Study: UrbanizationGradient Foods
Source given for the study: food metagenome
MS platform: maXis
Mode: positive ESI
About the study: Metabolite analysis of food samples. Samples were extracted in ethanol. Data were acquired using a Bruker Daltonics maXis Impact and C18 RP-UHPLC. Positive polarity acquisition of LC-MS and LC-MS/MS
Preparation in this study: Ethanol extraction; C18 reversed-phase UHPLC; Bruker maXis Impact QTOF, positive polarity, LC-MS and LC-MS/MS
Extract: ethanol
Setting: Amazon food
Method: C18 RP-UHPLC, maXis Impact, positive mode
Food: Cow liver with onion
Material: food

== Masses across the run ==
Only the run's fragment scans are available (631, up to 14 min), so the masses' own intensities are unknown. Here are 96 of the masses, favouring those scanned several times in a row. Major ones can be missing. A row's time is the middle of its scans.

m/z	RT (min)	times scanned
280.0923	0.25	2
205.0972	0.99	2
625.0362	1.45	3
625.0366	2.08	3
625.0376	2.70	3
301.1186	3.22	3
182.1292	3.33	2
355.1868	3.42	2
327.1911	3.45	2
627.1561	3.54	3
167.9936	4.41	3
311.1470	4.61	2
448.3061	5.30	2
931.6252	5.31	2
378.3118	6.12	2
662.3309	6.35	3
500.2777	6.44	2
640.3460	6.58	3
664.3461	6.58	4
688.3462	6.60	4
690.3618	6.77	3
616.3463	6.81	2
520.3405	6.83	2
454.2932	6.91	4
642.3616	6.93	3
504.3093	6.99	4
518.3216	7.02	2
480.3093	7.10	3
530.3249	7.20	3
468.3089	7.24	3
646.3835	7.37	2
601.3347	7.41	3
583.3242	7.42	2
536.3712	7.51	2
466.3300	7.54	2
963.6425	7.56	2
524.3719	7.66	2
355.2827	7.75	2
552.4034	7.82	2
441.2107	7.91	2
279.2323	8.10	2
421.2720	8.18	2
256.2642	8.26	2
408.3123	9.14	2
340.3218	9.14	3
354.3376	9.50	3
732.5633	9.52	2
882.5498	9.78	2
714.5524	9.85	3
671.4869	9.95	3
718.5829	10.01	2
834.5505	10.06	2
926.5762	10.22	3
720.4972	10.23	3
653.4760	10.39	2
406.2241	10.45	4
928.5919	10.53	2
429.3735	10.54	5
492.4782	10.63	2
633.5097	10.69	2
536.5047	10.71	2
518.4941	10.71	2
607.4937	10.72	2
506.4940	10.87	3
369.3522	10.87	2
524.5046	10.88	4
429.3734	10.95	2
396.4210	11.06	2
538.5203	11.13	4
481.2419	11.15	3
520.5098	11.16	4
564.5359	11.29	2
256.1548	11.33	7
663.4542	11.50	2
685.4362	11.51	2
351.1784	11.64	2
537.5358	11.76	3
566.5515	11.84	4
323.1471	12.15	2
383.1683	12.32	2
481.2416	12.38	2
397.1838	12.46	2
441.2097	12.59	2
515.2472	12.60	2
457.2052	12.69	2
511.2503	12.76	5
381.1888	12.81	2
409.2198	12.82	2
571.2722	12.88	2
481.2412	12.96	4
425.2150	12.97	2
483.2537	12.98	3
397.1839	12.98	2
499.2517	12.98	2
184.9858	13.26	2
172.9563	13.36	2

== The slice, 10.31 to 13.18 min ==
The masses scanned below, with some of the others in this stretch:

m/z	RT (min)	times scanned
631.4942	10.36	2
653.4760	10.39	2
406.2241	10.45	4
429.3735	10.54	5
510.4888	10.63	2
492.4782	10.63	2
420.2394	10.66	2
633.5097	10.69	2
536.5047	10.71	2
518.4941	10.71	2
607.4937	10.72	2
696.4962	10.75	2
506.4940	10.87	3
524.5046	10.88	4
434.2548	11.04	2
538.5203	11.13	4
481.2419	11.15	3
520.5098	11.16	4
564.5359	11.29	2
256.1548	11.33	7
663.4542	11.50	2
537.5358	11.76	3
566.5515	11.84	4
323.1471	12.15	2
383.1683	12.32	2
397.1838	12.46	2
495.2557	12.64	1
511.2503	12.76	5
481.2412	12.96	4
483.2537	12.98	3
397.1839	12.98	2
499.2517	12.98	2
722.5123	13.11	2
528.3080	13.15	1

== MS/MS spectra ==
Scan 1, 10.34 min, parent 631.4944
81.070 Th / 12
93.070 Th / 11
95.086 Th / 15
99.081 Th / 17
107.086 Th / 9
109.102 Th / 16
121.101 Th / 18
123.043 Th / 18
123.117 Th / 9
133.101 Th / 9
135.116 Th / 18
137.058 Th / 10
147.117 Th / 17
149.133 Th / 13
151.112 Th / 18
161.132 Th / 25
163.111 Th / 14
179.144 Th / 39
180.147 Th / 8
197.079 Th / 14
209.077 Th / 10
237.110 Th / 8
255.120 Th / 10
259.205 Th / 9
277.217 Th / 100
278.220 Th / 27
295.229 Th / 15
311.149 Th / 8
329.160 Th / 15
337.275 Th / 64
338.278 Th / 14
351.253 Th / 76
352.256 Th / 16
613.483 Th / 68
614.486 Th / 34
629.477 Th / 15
Best ion formula, uncertain: C39H67O6+.
Peak assignments:
m/z 613.483 C39H65O5+
m/z 351.253 C21H35O4+
m/z 337.275 C21H37O3+
m/z 311.149 C16H23O6+
m/z 277.217 C18H29O2+
m/z 259.205 C18H27O+
m/z 179.144 C12H19O+
m/z 163.111 C11H15O+
m/z 161.132 C12H17+
m/z 151.112 C10H15O+
m/z 149.133 C11H17+
m/z 147.117 C11H15+
m/z 135.116 C10H15+
m/z 133.101 C10H13+
m/z 123.117 C9H15+
m/z 121.101 C9H13+
m/z 109.102 C8H13+
m/z 107.086 C8H11+
m/z 99.081 C6H11O+
m/z 95.086 C7H11+
m/z 93.070 C7H9+
m/z 81.070 C6H9+

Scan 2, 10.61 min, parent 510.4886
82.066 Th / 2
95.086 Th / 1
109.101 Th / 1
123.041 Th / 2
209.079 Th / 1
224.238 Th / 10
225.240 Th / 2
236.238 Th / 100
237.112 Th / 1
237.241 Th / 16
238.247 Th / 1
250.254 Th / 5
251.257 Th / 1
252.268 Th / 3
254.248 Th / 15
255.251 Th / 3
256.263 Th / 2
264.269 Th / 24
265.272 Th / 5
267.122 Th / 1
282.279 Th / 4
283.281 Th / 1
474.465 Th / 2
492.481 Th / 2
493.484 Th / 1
Probably Cer 32:1;O2, C32H63NO3, as [M+H]+.
Peak assignments:
m/z 264.269 C18H34N+
m/z 254.248 C16H32NO+
m/z 250.254 C17H32N+
m/z 236.238 C16H30N+
m/z 224.238 C15H30N+

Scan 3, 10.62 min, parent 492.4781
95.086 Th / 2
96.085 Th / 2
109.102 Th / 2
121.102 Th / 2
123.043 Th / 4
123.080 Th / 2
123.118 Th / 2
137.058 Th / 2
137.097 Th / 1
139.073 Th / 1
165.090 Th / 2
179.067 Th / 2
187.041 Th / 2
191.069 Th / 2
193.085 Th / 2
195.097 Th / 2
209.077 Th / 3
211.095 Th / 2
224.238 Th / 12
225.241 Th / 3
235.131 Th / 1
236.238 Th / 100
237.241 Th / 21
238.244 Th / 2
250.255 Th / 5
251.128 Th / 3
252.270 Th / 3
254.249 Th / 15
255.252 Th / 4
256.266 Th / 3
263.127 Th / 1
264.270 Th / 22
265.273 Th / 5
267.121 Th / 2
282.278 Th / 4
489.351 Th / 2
Comes out with scan 2, and the two masses fit one molecule, C32H63NO3, as [M+H]+ there and [M+H-H2O]+ here. A weak lead: Cer 32:1;O2, C32H63NO3, [M+H-H2O]+.
Peak assignments:
m/z 264.270 C18H34N+
m/z 254.249 C16H32NO+
m/z 236.238 C16H30N+
m/z 224.238 C15H30N+

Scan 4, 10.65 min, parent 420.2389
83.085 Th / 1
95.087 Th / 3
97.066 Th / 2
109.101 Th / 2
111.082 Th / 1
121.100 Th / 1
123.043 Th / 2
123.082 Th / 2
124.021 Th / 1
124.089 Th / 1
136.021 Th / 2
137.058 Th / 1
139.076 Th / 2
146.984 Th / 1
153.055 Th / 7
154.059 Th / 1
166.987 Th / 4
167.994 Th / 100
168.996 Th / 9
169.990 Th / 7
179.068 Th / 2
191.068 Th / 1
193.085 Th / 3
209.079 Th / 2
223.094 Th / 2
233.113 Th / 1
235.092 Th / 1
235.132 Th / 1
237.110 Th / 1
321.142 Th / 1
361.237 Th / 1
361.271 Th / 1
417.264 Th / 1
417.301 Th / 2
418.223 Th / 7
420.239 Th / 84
Best ion formula, uncertain: C24H38NOS2+.
Peak assignments:
m/z 420.239 C24H38NOS2+ precursor
m/z 167.994 C7H6NS2+
Candidates for C24H37NOS2 [M+H]+, with the chance of each:
CCCCCCCCCCCCCCCCC(=O)Sc1nc2ccccc2s1 (in silico) (0.20)
something else (0.80)

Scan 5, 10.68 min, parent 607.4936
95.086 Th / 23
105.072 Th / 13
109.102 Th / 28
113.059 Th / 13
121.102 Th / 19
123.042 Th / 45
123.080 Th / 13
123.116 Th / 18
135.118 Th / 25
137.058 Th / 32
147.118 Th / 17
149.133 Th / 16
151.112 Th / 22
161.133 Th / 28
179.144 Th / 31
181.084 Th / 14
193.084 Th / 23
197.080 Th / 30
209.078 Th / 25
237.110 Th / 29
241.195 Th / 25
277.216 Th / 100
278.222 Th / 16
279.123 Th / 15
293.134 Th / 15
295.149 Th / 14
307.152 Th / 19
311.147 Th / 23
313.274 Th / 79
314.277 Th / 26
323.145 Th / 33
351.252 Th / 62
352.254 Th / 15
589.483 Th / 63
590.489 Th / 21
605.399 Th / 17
Best ion formula, uncertain: C37H67O6+.

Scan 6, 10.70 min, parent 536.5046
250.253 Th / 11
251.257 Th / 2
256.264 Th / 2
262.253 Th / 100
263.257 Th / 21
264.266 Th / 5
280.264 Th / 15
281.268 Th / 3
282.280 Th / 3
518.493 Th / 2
A weak lead: Cer 34:2;O2, C34H65NO3, [M+H]+.
Peak assignments:
m/z 280.264 C18H34NO+
m/z 262.253 C18H32N+
m/z 250.253 C17H32N+

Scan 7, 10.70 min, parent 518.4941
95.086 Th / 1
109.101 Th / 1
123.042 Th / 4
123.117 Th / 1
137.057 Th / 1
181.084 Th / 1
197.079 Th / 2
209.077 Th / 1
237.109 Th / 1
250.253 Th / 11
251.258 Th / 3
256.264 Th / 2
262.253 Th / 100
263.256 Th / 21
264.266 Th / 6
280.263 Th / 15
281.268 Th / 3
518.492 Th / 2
A weak lead: Cer 34:2;O2, C34H65NO3, [M+H-H2O]+.
Peak assignments:
m/z 518.492 C34H64NO2+ precursor
m/z 280.263 C18H34NO+
m/z 262.253 C18H32N+
m/z 250.253 C17H32N+

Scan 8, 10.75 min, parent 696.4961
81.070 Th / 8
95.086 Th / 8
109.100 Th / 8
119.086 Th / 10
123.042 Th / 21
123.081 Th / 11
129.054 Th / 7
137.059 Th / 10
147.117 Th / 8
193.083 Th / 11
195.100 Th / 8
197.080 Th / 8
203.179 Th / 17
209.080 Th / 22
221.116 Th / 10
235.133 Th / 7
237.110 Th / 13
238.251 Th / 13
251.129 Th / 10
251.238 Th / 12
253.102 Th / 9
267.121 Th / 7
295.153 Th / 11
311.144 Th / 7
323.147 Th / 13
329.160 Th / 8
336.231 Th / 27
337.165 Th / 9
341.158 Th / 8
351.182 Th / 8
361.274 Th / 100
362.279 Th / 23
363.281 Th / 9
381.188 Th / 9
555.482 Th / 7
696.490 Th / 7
C39H71NO7P+; most likely C39H70NO7P as [M+H]+. No structure assigned. Likely class: Glycerophospholipids.
Peak assignments:
m/z 696.490 C39H71NO7P+ precursor
m/z 361.274 C23H37O3+
m/z 311.144 C23H19O+
m/z 253.102 C20H13+
m/z 251.238 C17H31O+
m/z 235.133 C14H19O3+
m/z 203.179 C15H23+
m/z 197.080 C10H13O4+
m/z 147.117 C11H15+
m/z 123.081 C8H11O+
m/z 119.086 C9H11+
m/z 95.086 C7H11+
m/z 81.070 C6H9+

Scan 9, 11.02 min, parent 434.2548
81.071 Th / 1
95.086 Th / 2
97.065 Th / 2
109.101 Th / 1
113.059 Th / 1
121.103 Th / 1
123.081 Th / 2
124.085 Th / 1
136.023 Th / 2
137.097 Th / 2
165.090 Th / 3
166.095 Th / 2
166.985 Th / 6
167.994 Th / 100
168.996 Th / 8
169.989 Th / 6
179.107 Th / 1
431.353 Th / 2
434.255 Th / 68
Best ion formula, uncertain: C25H40NOS2+.
Peak assignments:
m/z 434.255 C25H40NOS2+ precursor
m/z 167.994 C7H6NS2+
Candidates for C25H39NOS2 [M+H]+, with the chance of each:
CCCCCCCCCCCCCCCCCC(=O)Sc1nc2ccccc2s1 (in silico) (0.11)
something else (0.89)

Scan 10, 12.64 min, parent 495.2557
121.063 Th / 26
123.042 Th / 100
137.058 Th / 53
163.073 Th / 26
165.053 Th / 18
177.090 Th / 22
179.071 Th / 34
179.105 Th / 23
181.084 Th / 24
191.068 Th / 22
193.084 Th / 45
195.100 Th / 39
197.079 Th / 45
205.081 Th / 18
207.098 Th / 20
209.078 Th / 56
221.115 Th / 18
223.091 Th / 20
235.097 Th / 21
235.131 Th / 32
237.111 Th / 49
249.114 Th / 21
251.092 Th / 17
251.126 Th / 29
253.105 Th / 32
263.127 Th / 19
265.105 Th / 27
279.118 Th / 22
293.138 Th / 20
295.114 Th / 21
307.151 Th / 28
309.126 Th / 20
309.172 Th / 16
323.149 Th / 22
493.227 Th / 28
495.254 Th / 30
Candidate ion formulas, none certain: C24H40NaO9+, score 0.12.

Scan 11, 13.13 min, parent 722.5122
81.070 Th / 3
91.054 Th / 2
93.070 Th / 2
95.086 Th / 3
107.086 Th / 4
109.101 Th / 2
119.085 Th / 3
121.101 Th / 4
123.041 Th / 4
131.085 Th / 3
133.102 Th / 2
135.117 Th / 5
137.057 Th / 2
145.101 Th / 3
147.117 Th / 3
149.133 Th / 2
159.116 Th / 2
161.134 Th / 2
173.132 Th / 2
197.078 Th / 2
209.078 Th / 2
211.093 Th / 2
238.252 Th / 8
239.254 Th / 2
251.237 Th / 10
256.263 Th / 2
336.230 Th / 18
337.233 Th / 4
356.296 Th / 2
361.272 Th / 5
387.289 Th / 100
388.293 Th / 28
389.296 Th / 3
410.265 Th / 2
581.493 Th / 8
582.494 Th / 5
C41H73NO7P+; most likely C41H72NO7P as [M+H]+. No structure assigned. Likely class: Glycerophospholipids.
Peak assignments:
m/z 581.493 C39H65O3+
m/z 387.289 C25H39O3+
m/z 336.230 C16H35NO4P+
m/z 251.237 C17H31O+
m/z 238.252 C16H32N+
m/z 135.117 C10H15+

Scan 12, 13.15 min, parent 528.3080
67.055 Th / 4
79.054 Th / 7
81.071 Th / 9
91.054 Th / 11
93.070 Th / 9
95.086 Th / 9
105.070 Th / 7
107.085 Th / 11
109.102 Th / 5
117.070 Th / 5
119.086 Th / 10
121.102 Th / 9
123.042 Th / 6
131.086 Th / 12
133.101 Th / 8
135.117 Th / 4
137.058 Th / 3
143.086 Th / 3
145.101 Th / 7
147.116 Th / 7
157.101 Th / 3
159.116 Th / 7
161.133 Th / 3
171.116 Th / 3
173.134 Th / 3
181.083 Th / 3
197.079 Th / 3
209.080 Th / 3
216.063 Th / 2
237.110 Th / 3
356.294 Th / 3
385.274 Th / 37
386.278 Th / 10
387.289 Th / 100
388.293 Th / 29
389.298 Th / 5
LPE 22:5, C27H46NO7P, [M+H]+; lysophosphatidylethanolamine by its class-specific fragments.
Peak assignments:
m/z 387.289 C25H39O3+
m/z 385.274 C25H37O3+
m/z 159.116 C12H15+
m/z 147.116 C11H15+
m/z 145.101 C11H13+
m/z 133.101 C10H13+
m/z 131.086 C10H11+
m/z 121.102 C9H13+
m/z 119.086 C9H11+
m/z 117.070 C9H9+
m/z 109.102 C8H13+
m/z 107.085 C8H11+
m/z 105.070 C8H9+
m/z 95.086 C7H11+
m/z 93.070 C7H9+
m/z 91.054 C7H7+
m/z 79.054 C6H7+

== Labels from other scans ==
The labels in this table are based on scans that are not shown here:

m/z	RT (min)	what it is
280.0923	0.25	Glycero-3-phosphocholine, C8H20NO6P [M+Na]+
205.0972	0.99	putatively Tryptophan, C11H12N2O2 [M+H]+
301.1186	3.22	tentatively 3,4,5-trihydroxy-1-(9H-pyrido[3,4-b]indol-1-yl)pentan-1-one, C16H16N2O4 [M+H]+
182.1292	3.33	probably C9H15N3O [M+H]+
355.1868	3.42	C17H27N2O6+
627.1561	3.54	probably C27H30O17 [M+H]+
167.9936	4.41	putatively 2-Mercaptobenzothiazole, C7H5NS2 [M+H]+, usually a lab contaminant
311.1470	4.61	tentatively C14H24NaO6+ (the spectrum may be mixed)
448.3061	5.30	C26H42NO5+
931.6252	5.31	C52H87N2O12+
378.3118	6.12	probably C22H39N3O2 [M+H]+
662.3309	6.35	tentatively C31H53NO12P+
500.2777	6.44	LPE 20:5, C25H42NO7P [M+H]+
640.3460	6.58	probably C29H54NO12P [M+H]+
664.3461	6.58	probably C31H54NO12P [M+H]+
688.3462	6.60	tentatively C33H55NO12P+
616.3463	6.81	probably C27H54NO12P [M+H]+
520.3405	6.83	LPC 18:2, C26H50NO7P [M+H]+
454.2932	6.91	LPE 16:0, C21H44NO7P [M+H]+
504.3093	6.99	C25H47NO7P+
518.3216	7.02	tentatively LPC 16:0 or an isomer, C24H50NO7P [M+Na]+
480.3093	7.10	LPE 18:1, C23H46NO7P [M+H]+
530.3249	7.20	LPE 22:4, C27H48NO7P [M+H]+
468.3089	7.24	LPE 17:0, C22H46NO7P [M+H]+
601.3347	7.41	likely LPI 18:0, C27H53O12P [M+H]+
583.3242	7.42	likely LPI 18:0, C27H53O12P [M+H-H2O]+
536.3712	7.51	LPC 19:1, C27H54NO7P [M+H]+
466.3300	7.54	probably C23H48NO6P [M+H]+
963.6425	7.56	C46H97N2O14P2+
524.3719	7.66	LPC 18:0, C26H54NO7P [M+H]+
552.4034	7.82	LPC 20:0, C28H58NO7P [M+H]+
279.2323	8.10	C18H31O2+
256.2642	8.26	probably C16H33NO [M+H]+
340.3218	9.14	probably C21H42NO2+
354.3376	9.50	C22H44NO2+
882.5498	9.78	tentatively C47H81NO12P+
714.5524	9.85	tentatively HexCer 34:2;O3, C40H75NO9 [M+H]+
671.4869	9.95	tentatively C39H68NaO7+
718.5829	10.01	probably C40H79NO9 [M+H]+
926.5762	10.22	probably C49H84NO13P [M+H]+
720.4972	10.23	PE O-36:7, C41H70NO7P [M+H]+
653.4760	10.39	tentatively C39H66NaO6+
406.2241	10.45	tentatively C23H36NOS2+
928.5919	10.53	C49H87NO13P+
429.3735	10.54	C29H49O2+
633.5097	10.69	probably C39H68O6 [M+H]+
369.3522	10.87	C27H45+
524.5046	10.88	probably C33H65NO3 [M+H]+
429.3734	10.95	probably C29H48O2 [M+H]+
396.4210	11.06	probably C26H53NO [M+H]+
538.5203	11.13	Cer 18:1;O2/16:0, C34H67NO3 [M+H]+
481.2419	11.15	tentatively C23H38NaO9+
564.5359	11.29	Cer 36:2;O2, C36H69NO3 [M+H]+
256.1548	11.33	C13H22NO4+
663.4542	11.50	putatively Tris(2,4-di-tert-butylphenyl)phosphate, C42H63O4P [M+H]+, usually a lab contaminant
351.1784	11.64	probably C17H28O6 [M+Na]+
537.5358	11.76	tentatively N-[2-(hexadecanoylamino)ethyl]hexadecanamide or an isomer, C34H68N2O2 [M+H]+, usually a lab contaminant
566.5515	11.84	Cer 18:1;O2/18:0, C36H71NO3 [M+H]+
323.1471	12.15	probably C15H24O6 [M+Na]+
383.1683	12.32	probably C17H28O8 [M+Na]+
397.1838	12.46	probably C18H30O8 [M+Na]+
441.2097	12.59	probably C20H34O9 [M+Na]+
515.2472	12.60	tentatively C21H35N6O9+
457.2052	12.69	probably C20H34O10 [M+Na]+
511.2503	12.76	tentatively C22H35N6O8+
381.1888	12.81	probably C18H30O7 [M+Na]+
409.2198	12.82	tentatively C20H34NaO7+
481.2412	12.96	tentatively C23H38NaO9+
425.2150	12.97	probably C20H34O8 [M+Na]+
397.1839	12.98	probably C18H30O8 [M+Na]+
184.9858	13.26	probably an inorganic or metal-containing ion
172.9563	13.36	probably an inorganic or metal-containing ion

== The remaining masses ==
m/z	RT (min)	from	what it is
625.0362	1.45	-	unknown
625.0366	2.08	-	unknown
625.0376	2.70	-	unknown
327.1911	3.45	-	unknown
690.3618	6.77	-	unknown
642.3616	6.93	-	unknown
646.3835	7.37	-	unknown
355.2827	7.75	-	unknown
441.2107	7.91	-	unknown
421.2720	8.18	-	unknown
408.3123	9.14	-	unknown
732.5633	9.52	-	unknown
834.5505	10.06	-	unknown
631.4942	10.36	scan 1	tentatively C39H67O6+
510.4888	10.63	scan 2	likely Cer 32:1;O2, C32H63NO3 [M+H]+
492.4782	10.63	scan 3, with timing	probably [M+H-H2O]+ of the molecule that gives 510.4888 (likely Cer 32:1;O2)
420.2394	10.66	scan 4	tentatively C24H38NOS2+
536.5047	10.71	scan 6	tentatively Cer 34:2;O2, C34H65NO3 [M+H]+
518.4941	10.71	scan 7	tentatively Cer 34:2;O2, C34H65NO3 [M+H-H2O]+
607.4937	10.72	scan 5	tentatively C37H67O6+
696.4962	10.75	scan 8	probably C39H70NO7P [M+H]+
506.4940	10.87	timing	probably [M+H-H2O]+ of the molecule that gives 524.5046 (C33H65NO3)
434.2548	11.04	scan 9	tentatively C25H40NOS2+
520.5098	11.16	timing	probably [M+H-H2O]+ of the molecule that gives 538.5203 (Cer 18:1;O2/16:0)
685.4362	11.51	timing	probably [M+Na]+ of the molecule that gives 663.4542 (putatively Tris(2,4-di-tert-butylphenyl)phosphate), usually a lab contaminant
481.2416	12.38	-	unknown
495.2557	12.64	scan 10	unknown
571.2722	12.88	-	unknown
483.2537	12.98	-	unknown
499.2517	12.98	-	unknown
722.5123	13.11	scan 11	probably C41H72NO7P [M+H]+
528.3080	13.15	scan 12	LPE 22:5, C27H46NO7P [M+H]+

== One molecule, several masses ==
- At 10.63 min, 2 masses probably come from one molecule, likely Cer 32:1;O2 (C32H63NO3): 510.4888 [M+H]+ and 492.4782 [M+H-H2O]+.
- At 10.88 min, 2 masses probably come from one molecule, C33H65NO3: 524.5046 [M+H]+ and 506.4940 [M+H-H2O]+.
- At 11.13 min, 2 masses probably come from one molecule, Cer 18:1;O2/16:0 (C34H67NO3): 538.5203 [M+H]+ and 520.5098 [M+H-H2O]+.
- At 11.50 min, 2 masses probably come from one molecule, putatively Tris(2,4-di-tert-butylphenyl)phosphate (C42H63O4P), usually a lab contaminant: 663.4542 [M+H]+ and 685.4362 [M+Na]+.